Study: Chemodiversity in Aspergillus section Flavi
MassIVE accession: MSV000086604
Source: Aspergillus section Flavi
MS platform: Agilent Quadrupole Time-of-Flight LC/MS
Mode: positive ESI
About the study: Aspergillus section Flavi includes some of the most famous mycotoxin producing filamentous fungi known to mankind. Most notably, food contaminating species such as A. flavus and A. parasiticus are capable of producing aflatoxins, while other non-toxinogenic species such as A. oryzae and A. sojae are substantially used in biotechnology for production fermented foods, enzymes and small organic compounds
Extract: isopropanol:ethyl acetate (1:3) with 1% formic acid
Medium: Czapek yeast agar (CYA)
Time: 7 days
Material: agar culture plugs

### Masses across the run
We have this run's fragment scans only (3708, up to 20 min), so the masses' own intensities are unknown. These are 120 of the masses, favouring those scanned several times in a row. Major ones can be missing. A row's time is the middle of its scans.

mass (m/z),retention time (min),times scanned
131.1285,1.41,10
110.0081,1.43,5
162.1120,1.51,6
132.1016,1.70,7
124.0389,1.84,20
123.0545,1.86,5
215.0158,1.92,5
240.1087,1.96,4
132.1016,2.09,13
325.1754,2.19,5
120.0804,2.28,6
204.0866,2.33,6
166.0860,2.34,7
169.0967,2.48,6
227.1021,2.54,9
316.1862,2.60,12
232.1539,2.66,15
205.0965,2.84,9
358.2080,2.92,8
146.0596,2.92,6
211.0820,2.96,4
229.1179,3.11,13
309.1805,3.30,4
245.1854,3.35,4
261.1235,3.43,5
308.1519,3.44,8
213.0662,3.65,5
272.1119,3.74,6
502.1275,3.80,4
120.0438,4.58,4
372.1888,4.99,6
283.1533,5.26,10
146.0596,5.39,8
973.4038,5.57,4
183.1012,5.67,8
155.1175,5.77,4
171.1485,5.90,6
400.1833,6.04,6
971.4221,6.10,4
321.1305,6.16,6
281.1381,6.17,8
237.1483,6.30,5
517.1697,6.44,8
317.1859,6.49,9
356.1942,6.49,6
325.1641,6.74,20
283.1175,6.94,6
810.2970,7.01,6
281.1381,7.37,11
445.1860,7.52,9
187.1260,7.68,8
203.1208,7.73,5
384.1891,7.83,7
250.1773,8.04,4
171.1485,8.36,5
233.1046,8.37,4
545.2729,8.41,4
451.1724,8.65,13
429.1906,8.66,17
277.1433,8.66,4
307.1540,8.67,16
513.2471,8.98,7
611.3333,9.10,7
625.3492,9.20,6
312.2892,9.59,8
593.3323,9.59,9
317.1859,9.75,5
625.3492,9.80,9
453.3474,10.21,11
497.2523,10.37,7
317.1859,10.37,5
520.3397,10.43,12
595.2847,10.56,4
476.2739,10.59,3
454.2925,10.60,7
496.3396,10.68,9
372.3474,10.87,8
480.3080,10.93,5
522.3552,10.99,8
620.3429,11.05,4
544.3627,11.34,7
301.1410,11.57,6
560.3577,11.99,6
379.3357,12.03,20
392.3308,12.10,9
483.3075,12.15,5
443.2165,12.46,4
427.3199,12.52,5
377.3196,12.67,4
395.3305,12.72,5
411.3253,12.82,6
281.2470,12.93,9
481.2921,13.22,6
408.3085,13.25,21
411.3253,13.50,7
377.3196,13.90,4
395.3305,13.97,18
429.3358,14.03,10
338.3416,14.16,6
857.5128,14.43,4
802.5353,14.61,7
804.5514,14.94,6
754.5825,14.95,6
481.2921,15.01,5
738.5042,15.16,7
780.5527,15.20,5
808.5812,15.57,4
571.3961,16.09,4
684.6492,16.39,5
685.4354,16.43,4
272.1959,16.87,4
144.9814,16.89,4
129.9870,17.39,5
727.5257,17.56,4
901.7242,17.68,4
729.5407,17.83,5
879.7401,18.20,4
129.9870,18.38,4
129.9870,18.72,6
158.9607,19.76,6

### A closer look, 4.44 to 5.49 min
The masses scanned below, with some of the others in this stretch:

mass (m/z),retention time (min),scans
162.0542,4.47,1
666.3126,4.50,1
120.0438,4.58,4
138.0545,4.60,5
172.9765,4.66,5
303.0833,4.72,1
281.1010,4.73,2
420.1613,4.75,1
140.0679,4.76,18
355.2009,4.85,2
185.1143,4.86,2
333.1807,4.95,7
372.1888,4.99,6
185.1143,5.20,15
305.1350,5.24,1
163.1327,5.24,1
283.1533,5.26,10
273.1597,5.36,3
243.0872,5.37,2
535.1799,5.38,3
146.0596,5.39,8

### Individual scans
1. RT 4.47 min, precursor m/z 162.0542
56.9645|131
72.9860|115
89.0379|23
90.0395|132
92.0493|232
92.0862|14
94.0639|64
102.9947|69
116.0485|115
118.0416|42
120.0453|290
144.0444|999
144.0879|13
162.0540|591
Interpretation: Ion C9H8NO2+, likely [M+H]+ of C9H7NO2; structure open. (p = 0.94).
Chance of each structure for C9H7NO2 [M+H]+:
  2,4-Quinolinediol, Oc1cc(O)c2ccccc2n1 33%
  2,8-Quinolinediol, O=c1ccc2cccc(O)c2[nH]1 5%
  2-(ethynylamino)benzoic acid, C#CNc1ccccc1C(=O)O 3%
  something else 59%
Peak assignments:
  162.0540 C9H8NO2+ (precursor)
  144.0444 C9H6NO+ (H2O lost)
  116.0485 C8H6N+ (CH2O2 lost)
  92.0493 C6H6N+ (C3H2O2 lost)

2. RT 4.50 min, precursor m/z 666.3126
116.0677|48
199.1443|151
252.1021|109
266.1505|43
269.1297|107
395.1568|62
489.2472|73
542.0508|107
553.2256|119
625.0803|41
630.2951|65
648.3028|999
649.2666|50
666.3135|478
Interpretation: Best ion formula, uncertain: C35H40N9O5+. (p = 0.56).
Chance of each structure for C35H39N9O5 [M+H]+:
  CC1(C)Cc2cc3c(=O)n(-c4nccc(-c5cc(Nc6ccc(N7CCN(C8COC8)CC7(C)O)cn6)c(=O)[nH]n5)c4CO)ccn3c2C1 22%
  something else 78%
Peak assignments:
  666.3135 C35H40N9O5+ (precursor)
  648.3028 C35H38N9O4+ (H2O lost)
  630.2951 C35H36N9O3+ (2 H2O lost)
  395.1568 C18H19N8O3+
  252.1021 C16H14NO2+
  199.1443 C10H19N2O2+

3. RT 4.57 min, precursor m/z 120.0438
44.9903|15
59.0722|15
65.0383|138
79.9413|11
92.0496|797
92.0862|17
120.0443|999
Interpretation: Ion C7H6NO+, likely [M+H]+ of C7H5NO; structure open. (p = 0.86).
Chance of each structure for C7H5NO [M+H]+:
  Anthranil, c1ccc2nocc2c1 19%
  something else 81%
Peak assignments:
  120.0443 C7H6NO+ (precursor)
  92.0496 C6H6N+ (CO lost)
  65.0383 C5H5+ (C2HNO lost)

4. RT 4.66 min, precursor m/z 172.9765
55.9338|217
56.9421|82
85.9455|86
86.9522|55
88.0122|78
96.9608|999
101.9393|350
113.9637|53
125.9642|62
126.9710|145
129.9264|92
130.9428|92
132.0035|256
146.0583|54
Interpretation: Likely inorganic or metal-containing ion. (p = 0.80)

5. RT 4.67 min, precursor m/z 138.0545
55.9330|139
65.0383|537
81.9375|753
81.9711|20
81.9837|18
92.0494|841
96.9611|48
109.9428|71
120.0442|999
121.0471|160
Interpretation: Ion formula C7H8NO2+; adduct and structure open. (p = 1.00).
Peak assignments:
  120.0442 C7H6NO+ (H2O lost)
  92.0494 C6H6N+ (CH2O2 lost)
  65.0383 C5H5+ (C2H3NO2 lost)

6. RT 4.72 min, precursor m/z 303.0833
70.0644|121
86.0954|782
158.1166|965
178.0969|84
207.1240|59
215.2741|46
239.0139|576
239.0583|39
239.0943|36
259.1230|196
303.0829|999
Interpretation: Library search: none. Formula: undetermined. Small ions: 86.0954 C5H12N+, 70.0644 C4H8N+. Possible markers: 86.0954 (leucine or isoleucine immonium).

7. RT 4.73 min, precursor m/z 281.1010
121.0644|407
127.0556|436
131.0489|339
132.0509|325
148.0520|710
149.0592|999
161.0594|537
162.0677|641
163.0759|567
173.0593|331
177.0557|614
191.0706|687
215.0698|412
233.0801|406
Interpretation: Ion C14H17O6+, likely [M+H]+ of C14H16O6; structure open. (p = 0.85).
Peak assignments:
  233.0801 C13H13O4+ (CH4O2 lost)
  215.0698 C13H11O3+
  191.0706 C11H11O3+ (C3H6O3 lost)
  173.0593 C11H9O2+ (C3H8O4 lost)
  163.0759 C10H11O2+ (C4H6O4 lost)
  162.0677 C10H10O2+•
  161.0594 C10H9O2+ (C4H8O4 lost)
  149.0592 C9H9O2+ (C5H8O4 lost)
  148.0520 C9H8O2+•
  131.0489 C9H7O+ (C5H10O5 lost)
  121.0644 C8H9O+ (C6H8O5 lost)

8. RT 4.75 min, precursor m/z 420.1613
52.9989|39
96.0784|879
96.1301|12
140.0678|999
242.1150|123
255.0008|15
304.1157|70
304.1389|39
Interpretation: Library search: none. Tentative formulas, best first: C19H27NNaO8+ 0.36.

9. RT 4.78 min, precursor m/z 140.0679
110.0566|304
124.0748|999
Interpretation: Best ion formula, uncertain: C5H11NNaO2+. This scan alone may not settle the call. Some main peaks are unassigned, so the spectrum may be mixed.

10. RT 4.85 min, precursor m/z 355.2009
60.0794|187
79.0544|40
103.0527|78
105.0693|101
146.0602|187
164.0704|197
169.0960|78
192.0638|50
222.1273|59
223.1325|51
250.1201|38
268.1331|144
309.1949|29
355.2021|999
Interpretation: Ion C21H27N2O3+, likely [M]+ of C21H27N2O3; structure open. (p = 0.85). Class: Carboxylic acids and derivatives.
Chance of each structure for C21H27N2O3 [M]+:
  C[N+](C)(C)C(Cc1ccccc1)C(=O)NC(Cc1ccccc1)C(=O)O (in silico) 22%
  something else 78%
Peak assignments:
  355.2021 C21H27N2O3+ (precursor)
  309.1949 C20H25N2O+ (CH2O2 lost)
  268.1331 C17H18NO2+ (C4H9NO lost)
  223.1325 C13H19O3+ (C8H8N2 lost)
  222.1273 C16H16N+ (C5H11NO3 lost)
  169.0960 C8H13N2O2+ (C13H14O lost)
  164.0704 C9H10NO2+ (C12H17NO lost)
  146.0602 C9H8NO+
  105.0693 C8H9+
  79.0544 C6H7+

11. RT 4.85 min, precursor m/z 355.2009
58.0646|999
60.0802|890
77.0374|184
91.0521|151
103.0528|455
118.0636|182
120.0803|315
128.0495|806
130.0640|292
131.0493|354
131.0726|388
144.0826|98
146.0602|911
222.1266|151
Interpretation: Ion formula C21H27N2O3+; adduct and structure open. (p = 0.98).
Peak assignments:
  222.1266 C16H16N+ (C5H11NO3 lost)
  146.0602 C9H8NO+
  131.0726 C9H9N+•
  131.0493 C9H7O+
  130.0640 C9H8N+
  128.0495 C9H6N+
  120.0803 C8H10N+
  77.0374 C6H5+
  60.0802 C3H10N+
  58.0646 C3H8N+

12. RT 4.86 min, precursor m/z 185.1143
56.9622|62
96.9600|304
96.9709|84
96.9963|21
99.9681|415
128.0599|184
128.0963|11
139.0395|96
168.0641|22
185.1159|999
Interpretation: Likely inorganic or metal-containing ion. This scan alone may not settle the call. (p = 0.78)

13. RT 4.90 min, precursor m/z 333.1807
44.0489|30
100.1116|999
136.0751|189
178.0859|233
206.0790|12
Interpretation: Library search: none. Tentative formulas, best first: C18H25N2O4+ 0.66. If right, neutral C18H24N2O4, [M+H]+. Under C18H25N2O4+: assigned ions: 178.0859 C10H12NO2+, 136.0751 C8H10NO+, 100.1116 C6H14N+.

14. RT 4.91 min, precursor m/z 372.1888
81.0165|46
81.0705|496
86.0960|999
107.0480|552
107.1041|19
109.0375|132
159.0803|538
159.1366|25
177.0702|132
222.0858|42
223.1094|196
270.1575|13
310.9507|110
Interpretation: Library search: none. Formula: undetermined. Small ions: 86.0960 C5H12N+, 81.0705 C6H9+. Possible markers: 86.0960 (leucine or isoleucine immonium).

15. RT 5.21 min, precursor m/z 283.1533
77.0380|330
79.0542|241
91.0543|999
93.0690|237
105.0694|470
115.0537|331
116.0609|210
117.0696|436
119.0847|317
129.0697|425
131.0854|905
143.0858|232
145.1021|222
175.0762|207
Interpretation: Ion formula C15H23O5+; adduct and structure open. (p = 1.00).
Peak assignments:
  143.0858 C11H11+
  131.0854 C10H11+ (C5H12O5 lost)
  129.0697 C10H9+
  119.0847 C9H11+ (C6H12O5 lost)
  117.0696 C9H9+ (C6H14O5 lost)
  116.0609 C9H8+•
  115.0537 C9H7+
  105.0694 C8H9+ (C7H14O5 lost)
  93.0690 C7H9+ (C8H14O5 lost)
  91.0543 C7H7+ (C8H16O5 lost)
  79.0542 C6H7+
  77.0380 C6H5+

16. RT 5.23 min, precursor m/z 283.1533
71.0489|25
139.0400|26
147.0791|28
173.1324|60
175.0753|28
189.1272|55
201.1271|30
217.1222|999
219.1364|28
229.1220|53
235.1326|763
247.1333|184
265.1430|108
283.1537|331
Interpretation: Ion C15H23O5+, likely [M+H]+ of C15H22O5; structure open. (p = 0.96).
Peak assignments:
  283.1537 C15H23O5+ (precursor)
  265.1430 C15H21O4+ (H2O lost)
  247.1333 C15H19O3+ (2 H2O lost)
  235.1326 C14H19O3+ (CH4O2 lost)
  229.1220 C15H17O2+ (3 H2O lost)
  217.1222 C14H17O2+
  189.1272 C13H17O+ (C2H6O4 lost)
  173.1324 C13H17+ (C2H6O5 lost)

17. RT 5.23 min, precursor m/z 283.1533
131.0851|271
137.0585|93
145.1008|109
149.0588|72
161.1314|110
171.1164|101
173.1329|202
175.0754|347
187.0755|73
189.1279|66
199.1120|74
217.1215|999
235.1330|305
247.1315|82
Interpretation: Ion C15H23O5+, likely [M+H]+ of C15H22O5; structure open. (p = 0.93).
Peak assignments:
  247.1315 C15H19O3+ (2 H2O lost)
  235.1330 C14H19O3+ (CH4O2 lost)
  217.1215 C14H17O2+
  199.1120 C14H15O+
  189.1279 C13H17O+ (C2H6O4 lost)
  187.0755 C12H11O2+
  173.1329 C13H17+ (C2H6O5 lost)
  171.1164 C13H15+
  161.1314 C12H17+ (C3H6O5 lost)
  149.0588 C9H9O2+ (C6H14O3 lost)
  145.1008 C11H13+ (C4H10O5 lost)
  137.0585 C8H9O2+ (C7H14O3 lost)
  131.0851 C10H11+ (C5H12O5 lost)

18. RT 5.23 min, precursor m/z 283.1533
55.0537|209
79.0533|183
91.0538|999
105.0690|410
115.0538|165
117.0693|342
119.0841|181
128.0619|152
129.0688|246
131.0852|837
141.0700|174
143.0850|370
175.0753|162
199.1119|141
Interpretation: Ion C15H23O5+, likely [M+H]+ of C15H22O5; structure open. (p = 0.94).
Peak assignments:
  199.1119 C14H15O+
  143.0850 C11H11+
  141.0700 C11H9+
  131.0852 C10H11+ (C5H12O5 lost)
  129.0688 C10H9+
  128.0619 C10H8+•
  117.0693 C9H9+ (C6H14O5 lost)
  115.0538 C9H7+
  105.0690 C8H9+ (C7H14O5 lost)
  91.0538 C7H7+ (C8H16O5 lost)
  79.0533 C6H7+
  55.0537 C4H7+

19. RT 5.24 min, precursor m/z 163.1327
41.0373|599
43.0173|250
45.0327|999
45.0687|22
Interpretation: Ion C8H19O3+, likely [M+H]+ of C8H18O3; structure open. (p = 0.75).
Chance of each structure for C8H18O3 [M+H]+:
  Diethylene glycol diethyl ether, CCOCCOCCOCC 16%
  3-(hydroxymethyl)-2-methylhexane-2,5-diol, CC(O)CC(CO)C(C)(C)O 11%
  octane-1,5,7-triol, CC(O)CC(O)CCCCO 10%
  octane-2,4,7-triol, CC(O)CCC(O)CC(C)O 7%
  something else 56%
Peak assignments:
  45.0327 C2H5O+ (C6H14O2 lost)
  43.0173 C2H3O+

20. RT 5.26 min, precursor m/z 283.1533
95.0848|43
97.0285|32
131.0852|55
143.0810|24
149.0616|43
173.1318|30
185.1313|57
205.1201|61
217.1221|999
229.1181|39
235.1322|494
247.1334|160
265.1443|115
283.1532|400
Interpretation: Ion C15H23O5+, likely [M+H]+ of C15H22O5; structure open. (p = 0.96).
Peak assignments:
  283.1532 C15H23O5+ (precursor)
  265.1443 C15H21O4+ (H2O lost)
  247.1334 C15H19O3+ (2 H2O lost)
  235.1322 C14H19O3+ (CH4O2 lost)
  217.1221 C14H17O2+
  185.1313 C14H17+
  131.0852 C10H11+ (C5H12O5 lost)
  95.0848 C7H11+ (C8H12O5 lost)

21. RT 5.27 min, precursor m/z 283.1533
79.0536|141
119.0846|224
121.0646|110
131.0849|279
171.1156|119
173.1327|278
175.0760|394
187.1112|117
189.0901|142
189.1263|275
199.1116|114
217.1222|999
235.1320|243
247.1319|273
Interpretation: Ion C15H23O5+, likely [M+H]+ of C15H22O5; structure open. (p = 0.94).
Peak assignments:
  247.1319 C15H19O3+ (2 H2O lost)
  235.1320 C14H19O3+ (CH4O2 lost)
  217.1222 C14H17O2+
  199.1116 C14H15O+
  189.1263 C13H17O+ (C2H6O4 lost)
  189.0901 C12H13O2+
  187.1112 C13H15O+
  173.1327 C13H17+ (C2H6O5 lost)
  171.1156 C13H15+
  131.0849 C10H11+ (C5H12O5 lost)
  121.0646 C8H9O+ (C7H14O4 lost)
  119.0846 C9H11+ (C6H12O5 lost)
  79.0536 C6H7+

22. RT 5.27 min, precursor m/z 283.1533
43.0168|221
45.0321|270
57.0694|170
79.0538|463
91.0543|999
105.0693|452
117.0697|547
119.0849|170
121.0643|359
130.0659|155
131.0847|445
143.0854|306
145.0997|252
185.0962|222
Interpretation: Ion formula C15H23O5+; adduct and structure open. (p = 1.00).
Peak assignments:
  185.0962 C13H13O+
  143.0854 C11H11+
  131.0847 C10H11+ (C5H12O5 lost)
  121.0643 C8H9O+ (C7H14O4 lost)
  119.0849 C9H11+ (C6H12O5 lost)
  117.0697 C9H9+ (C6H14O5 lost)
  105.0693 C8H9+ (C7H14O5 lost)
  91.0543 C7H7+ (C8H16O5 lost)
  79.0538 C6H7+
  57.0694 C4H9+
  43.0168 C2H3O+

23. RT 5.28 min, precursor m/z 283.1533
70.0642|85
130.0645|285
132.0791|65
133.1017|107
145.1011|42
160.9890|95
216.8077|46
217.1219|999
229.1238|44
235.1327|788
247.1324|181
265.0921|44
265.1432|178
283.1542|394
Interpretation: Ion C15H23O5+, likely [M+H]+ of C15H22O5; structure open. (p = 0.94).
Peak assignments:
  283.1542 C15H23O5+ (precursor)
  265.1432 C15H21O4+ (H2O lost)
  247.1324 C15H19O3+ (2 H2O lost)
  235.1327 C14H19O3+ (CH4O2 lost)
  217.1219 C14H17O2+
  145.1011 C11H13+ (C4H10O5 lost)
  133.1017 C10H13+ (C5H10O5 lost)

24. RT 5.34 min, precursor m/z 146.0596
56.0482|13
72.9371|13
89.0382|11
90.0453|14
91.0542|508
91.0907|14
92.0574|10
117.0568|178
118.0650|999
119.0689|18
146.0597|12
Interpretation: Ion formula C9H8NO+; adduct and structure open. (p = 1.00).
Peak assignments:
  146.0597 C9H8NO+ (precursor)
  118.0650 C8H8N+ (CO lost)
  117.0568 C8H7N+•
  91.0542 C7H7+ (C2HNO lost)

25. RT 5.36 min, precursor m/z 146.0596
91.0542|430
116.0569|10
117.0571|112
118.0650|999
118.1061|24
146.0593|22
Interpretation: Ion formula C9H8NO+; adduct and structure open. (p = 1.00).
Peak assignments:
  146.0593 C9H8NO+ (precursor)
  118.0650 C8H8N+ (CO lost)
  117.0571 C8H7N+•
  91.0542 C7H7+ (C2HNO lost)

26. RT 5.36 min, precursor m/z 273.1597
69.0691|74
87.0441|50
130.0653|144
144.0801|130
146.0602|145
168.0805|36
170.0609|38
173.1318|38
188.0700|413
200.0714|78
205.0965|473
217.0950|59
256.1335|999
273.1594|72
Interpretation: Ion C16H21N2O2+, likely [M+H]+ of C16H20N2O2; structure open. (p = 0.95). Class: Indoles and derivatives.
Chance of each structure for C16H20N2O2 [M+H]+:
  CC(C)=CCc1cccc2[nH]cc(CC(N)C(=O)O)c12 10%
  R-n-dmat, C=CC(C)(C)n1cc(CC(N)C(=O)O)c2ccccc21 10%
  2-amino-3-[1-(3-methylbut-2-enyl)indol-3-yl]propanoic acid, CC(C)=CCn1cc(CC(N)C(=O)O)c2ccccc21 4%
  7-(3-methylbut-2-enyl)-tryptophan, CC(C)=CCc1cccc2c(CC(N)C(=O)O)c[nH]c12 4%
  CC(C)=CCc1ccc2c(CC(N)C(=O)O)c[nH]c2c1 4%
  something else 68%
Peak assignments:
  273.1594 C16H21N2O2+ (precursor)
  256.1335 C16H18NO2+ (NH3 lost)
  205.0965 C11H13N2O2+ (C5H8 lost)
  188.0700 C11H10NO2+ (C5H11N lost)
  146.0602 C9H8NO+ (C7H13NO lost)
  144.0801 C10H10N+ (C6H11NO2 lost)
  130.0653 C9H8N+ (C7H13NO2 lost)
  87.0441 C4H7O2+ (C12H14N2 lost)
  69.0691 C5H9+

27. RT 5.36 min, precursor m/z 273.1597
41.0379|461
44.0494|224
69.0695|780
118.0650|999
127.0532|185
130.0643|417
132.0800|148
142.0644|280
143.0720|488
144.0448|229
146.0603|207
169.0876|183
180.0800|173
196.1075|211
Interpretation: Ion formula C16H21N2O2+; adduct and structure open. (p = 0.91).
Peak assignments:
  180.0800 C13H10N+
  169.0876 C12H11N+•
  146.0603 C9H8NO+ (C7H13NO lost)
  144.0448 C9H6NO+ (C7H15NO lost)
  143.0720 C10H9N+•
  142.0644 C10H8N+ (C6H13NO2 lost)
  132.0800 C9H10N+ (C7H11NO2 lost)
  130.0643 C9H8N+ (C7H13NO2 lost)
  127.0532 C10H7+ (C6H14N2O2 lost)
  118.0650 C8H8N+ (C8H13NO2 lost)
  69.0695 C5H9+
  44.0494 C2H6N+
  41.0379 C3H5+

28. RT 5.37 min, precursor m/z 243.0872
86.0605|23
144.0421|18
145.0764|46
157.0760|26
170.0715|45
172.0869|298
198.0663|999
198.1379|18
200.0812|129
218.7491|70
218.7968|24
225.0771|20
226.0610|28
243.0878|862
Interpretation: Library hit: lumichrome; C12H10N4O2; [M+H]+; c12cc(C)c(C)cc1nc1c(=O)[nH]c(=O)[nH]c1n2.
Peak assignments:
  243.0878 C12H11N4O2+ (precursor)
  226.0610 C12H8N3O2+ (NH3 lost)
  200.0812 C11H10N3O+ (HNCO lost)
  198.0663 C11H8N3O+ (CH3NO lost)
  172.0869 C10H10N3+ (C2HNO2 lost)
  170.0715 C10H8N3+ (C2H3NO2 lost)
  145.0764 C9H9N2+ (C3H2N2O2 lost)

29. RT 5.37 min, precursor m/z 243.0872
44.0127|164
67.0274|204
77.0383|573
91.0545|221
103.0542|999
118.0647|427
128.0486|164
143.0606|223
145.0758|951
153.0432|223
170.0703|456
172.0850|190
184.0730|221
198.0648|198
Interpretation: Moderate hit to lumichrome, c1(=O)[nH]c(=O)[nH]c2nc3cc(C)c(C)cc3nc12; C12H10N4O2 as [M+H]+. The formula is firmer than the structure.
Peak assignments:
  198.0648 C11H8N3O+ (CH3NO lost)
  170.0703 C10H8N3+ (C2H3NO2 lost)
  145.0758 C9H9N2+ (C3H2N2O2 lost)
  143.0606 C9H7N2+ (C3H4N2O2 lost)
  128.0486 C9H6N+ (C3H5N3O2 lost)
  118.0647 C8H8N+ (C4H3N3O2 lost)
  103.0542 C8H7+ (C4H4N4O2 lost)
  91.0545 C7H7+ (C5H4N4O2 lost)
  77.0383 C6H5+ (C6H6N4O2 lost)

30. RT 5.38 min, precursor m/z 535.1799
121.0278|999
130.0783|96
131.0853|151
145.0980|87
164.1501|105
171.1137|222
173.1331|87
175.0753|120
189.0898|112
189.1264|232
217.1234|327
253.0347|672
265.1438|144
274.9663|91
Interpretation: Best ion formula, uncertain: C26H31O12+. (p = 0.79).
Peak assignments:
  265.1438 C15H21O4+
  253.0347 C11H9O7+
  189.1264 C13H17O+
  189.0898 C12H13O2+
  175.0753 C11H11O2+
  173.1331 C13H17+
  131.0853 C10H11+
  121.0278 C7H5O2+

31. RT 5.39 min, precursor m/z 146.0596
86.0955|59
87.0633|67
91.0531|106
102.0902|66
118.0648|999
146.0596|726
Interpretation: Ion formula C9H8NO+; adduct and structure open. (p = 1.00).
Peak assignments:
  146.0596 C9H8NO+ (precursor)
  118.0648 C8H8N+ (CO lost)
  91.0531 C7H7+ (C2HNO lost)

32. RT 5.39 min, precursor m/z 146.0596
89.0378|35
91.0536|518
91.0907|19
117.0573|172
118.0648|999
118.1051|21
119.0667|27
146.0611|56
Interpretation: Ion formula C9H8NO+; adduct and structure open. (p = 1.00).
Peak assignments:
  146.0611 C9H8NO+ (precursor)
  118.0648 C8H8N+ (CO lost)
  117.0573 C8H7N+•
  91.0536 C7H7+ (C2HNO lost)

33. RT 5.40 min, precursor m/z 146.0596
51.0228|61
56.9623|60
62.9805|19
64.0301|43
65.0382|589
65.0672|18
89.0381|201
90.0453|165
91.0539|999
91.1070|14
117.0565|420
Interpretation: Ion formula C9H8NO+; adduct and structure open. (p = 0.99). Class: Indoles and derivatives.
Peak assignments:
  117.0565 C8H7N+•
  91.0539 C7H7+ (C2HNO lost)
  90.0453 C7H6+•
  89.0381 C7H5+ (C2H3NO lost)
  65.0382 C5H5+ (C4H3NO lost)
  51.0228 C4H3+ (C5H5NO lost)

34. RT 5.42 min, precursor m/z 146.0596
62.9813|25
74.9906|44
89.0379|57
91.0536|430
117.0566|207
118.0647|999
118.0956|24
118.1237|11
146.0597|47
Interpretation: Ion formula C9H8NO+; adduct and structure open. (p = 1.00).
Peak assignments:
  146.0597 C9H8NO+ (precursor)
  118.0647 C8H8N+ (CO lost)
  117.0566 C8H7N+•
  91.0536 C7H7+ (C2HNO lost)
  89.0379 C7H5+ (C2H3NO lost)

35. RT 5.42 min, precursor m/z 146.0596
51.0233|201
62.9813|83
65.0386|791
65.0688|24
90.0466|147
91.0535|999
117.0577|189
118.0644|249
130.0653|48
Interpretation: Ion formula C9H8NO+; adduct and structure open. (p = 0.99). Class: Indoles and derivatives.
Peak assignments:
  118.0644 C8H8N+ (CO lost)
  117.0577 C8H7N+•
  91.0535 C7H7+ (C2HNO lost)
  90.0466 C7H6+•
  65.0386 C5H5+ (C4H3NO lost)
  51.0233 C4H3+ (C5H5NO lost)

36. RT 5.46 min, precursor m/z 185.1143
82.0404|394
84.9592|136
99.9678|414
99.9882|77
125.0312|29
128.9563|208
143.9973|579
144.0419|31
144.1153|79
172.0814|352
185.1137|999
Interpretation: This mass peaks at the same time as that of scan 19, and together they fit one molecule, C8H18O3, as [M+H]+ there and [M+Na]+ here. Without that clue: Likely inorganic or metal-containing ion. This scan alone may not settle the call. (p = 0.78)

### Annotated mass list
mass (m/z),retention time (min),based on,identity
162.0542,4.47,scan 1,probably C9H7NO2 [M+H]+
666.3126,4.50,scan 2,tentatively C35H40N9O5+
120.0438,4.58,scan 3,probably C7H5NO [M+H]+
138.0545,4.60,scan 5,C7H8NO2+
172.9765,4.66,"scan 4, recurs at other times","probably an inorganic or metal-containing ion (perhaps background, or a peak's tail)"
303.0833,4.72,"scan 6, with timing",probably [M+Na]+ of the molecule that gives 281.1010 (C14H16O6)
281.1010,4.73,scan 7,probably C14H16O6 [M+H]+
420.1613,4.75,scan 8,unknown
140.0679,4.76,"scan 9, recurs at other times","tentatively C5H11NNaO2+ (the spectrum may be mixed) (perhaps background, or a peak's tail)"
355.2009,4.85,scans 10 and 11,probably C21H27N2O3 [M]+
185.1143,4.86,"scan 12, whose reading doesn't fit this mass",unknown
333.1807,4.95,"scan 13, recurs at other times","unknown (perhaps background, or a peak's tail)"
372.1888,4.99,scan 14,unknown
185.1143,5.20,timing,probably [M+Na]+ of the molecule that gives 163.1327 (C8H18O3)
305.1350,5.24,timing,probably [M+Na]+ of the molecule that gives 283.1533 (C15H22O5)
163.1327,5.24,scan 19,probably C8H18O3 [M+H]+
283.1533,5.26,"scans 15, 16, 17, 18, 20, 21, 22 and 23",probably C15H22O5 [M+H]+
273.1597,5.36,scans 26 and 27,probably C16H20N2O2 [M+H]+
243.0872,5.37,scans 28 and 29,"putatively lumichrome, C12H10N4O2 [M+H]+"
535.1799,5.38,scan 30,tentatively C26H31O12+
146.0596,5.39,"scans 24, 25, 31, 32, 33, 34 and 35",C9H8NO+

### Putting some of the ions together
- At 4.73 min, 2 masses probably come from one molecule, C14H16O6: 281.1010 [M+H]+ and 303.0833 [M+Na]+.
- At 5.24 min, 2 masses probably come from one molecule, C8H18O3: 163.1327 [M+H]+ and 185.1143 [M+Na]+.
- At 5.26 min, 2 masses probably come from one molecule, C15H22O5: 283.1533 [M+H]+ and 305.1350 [M+Na]+.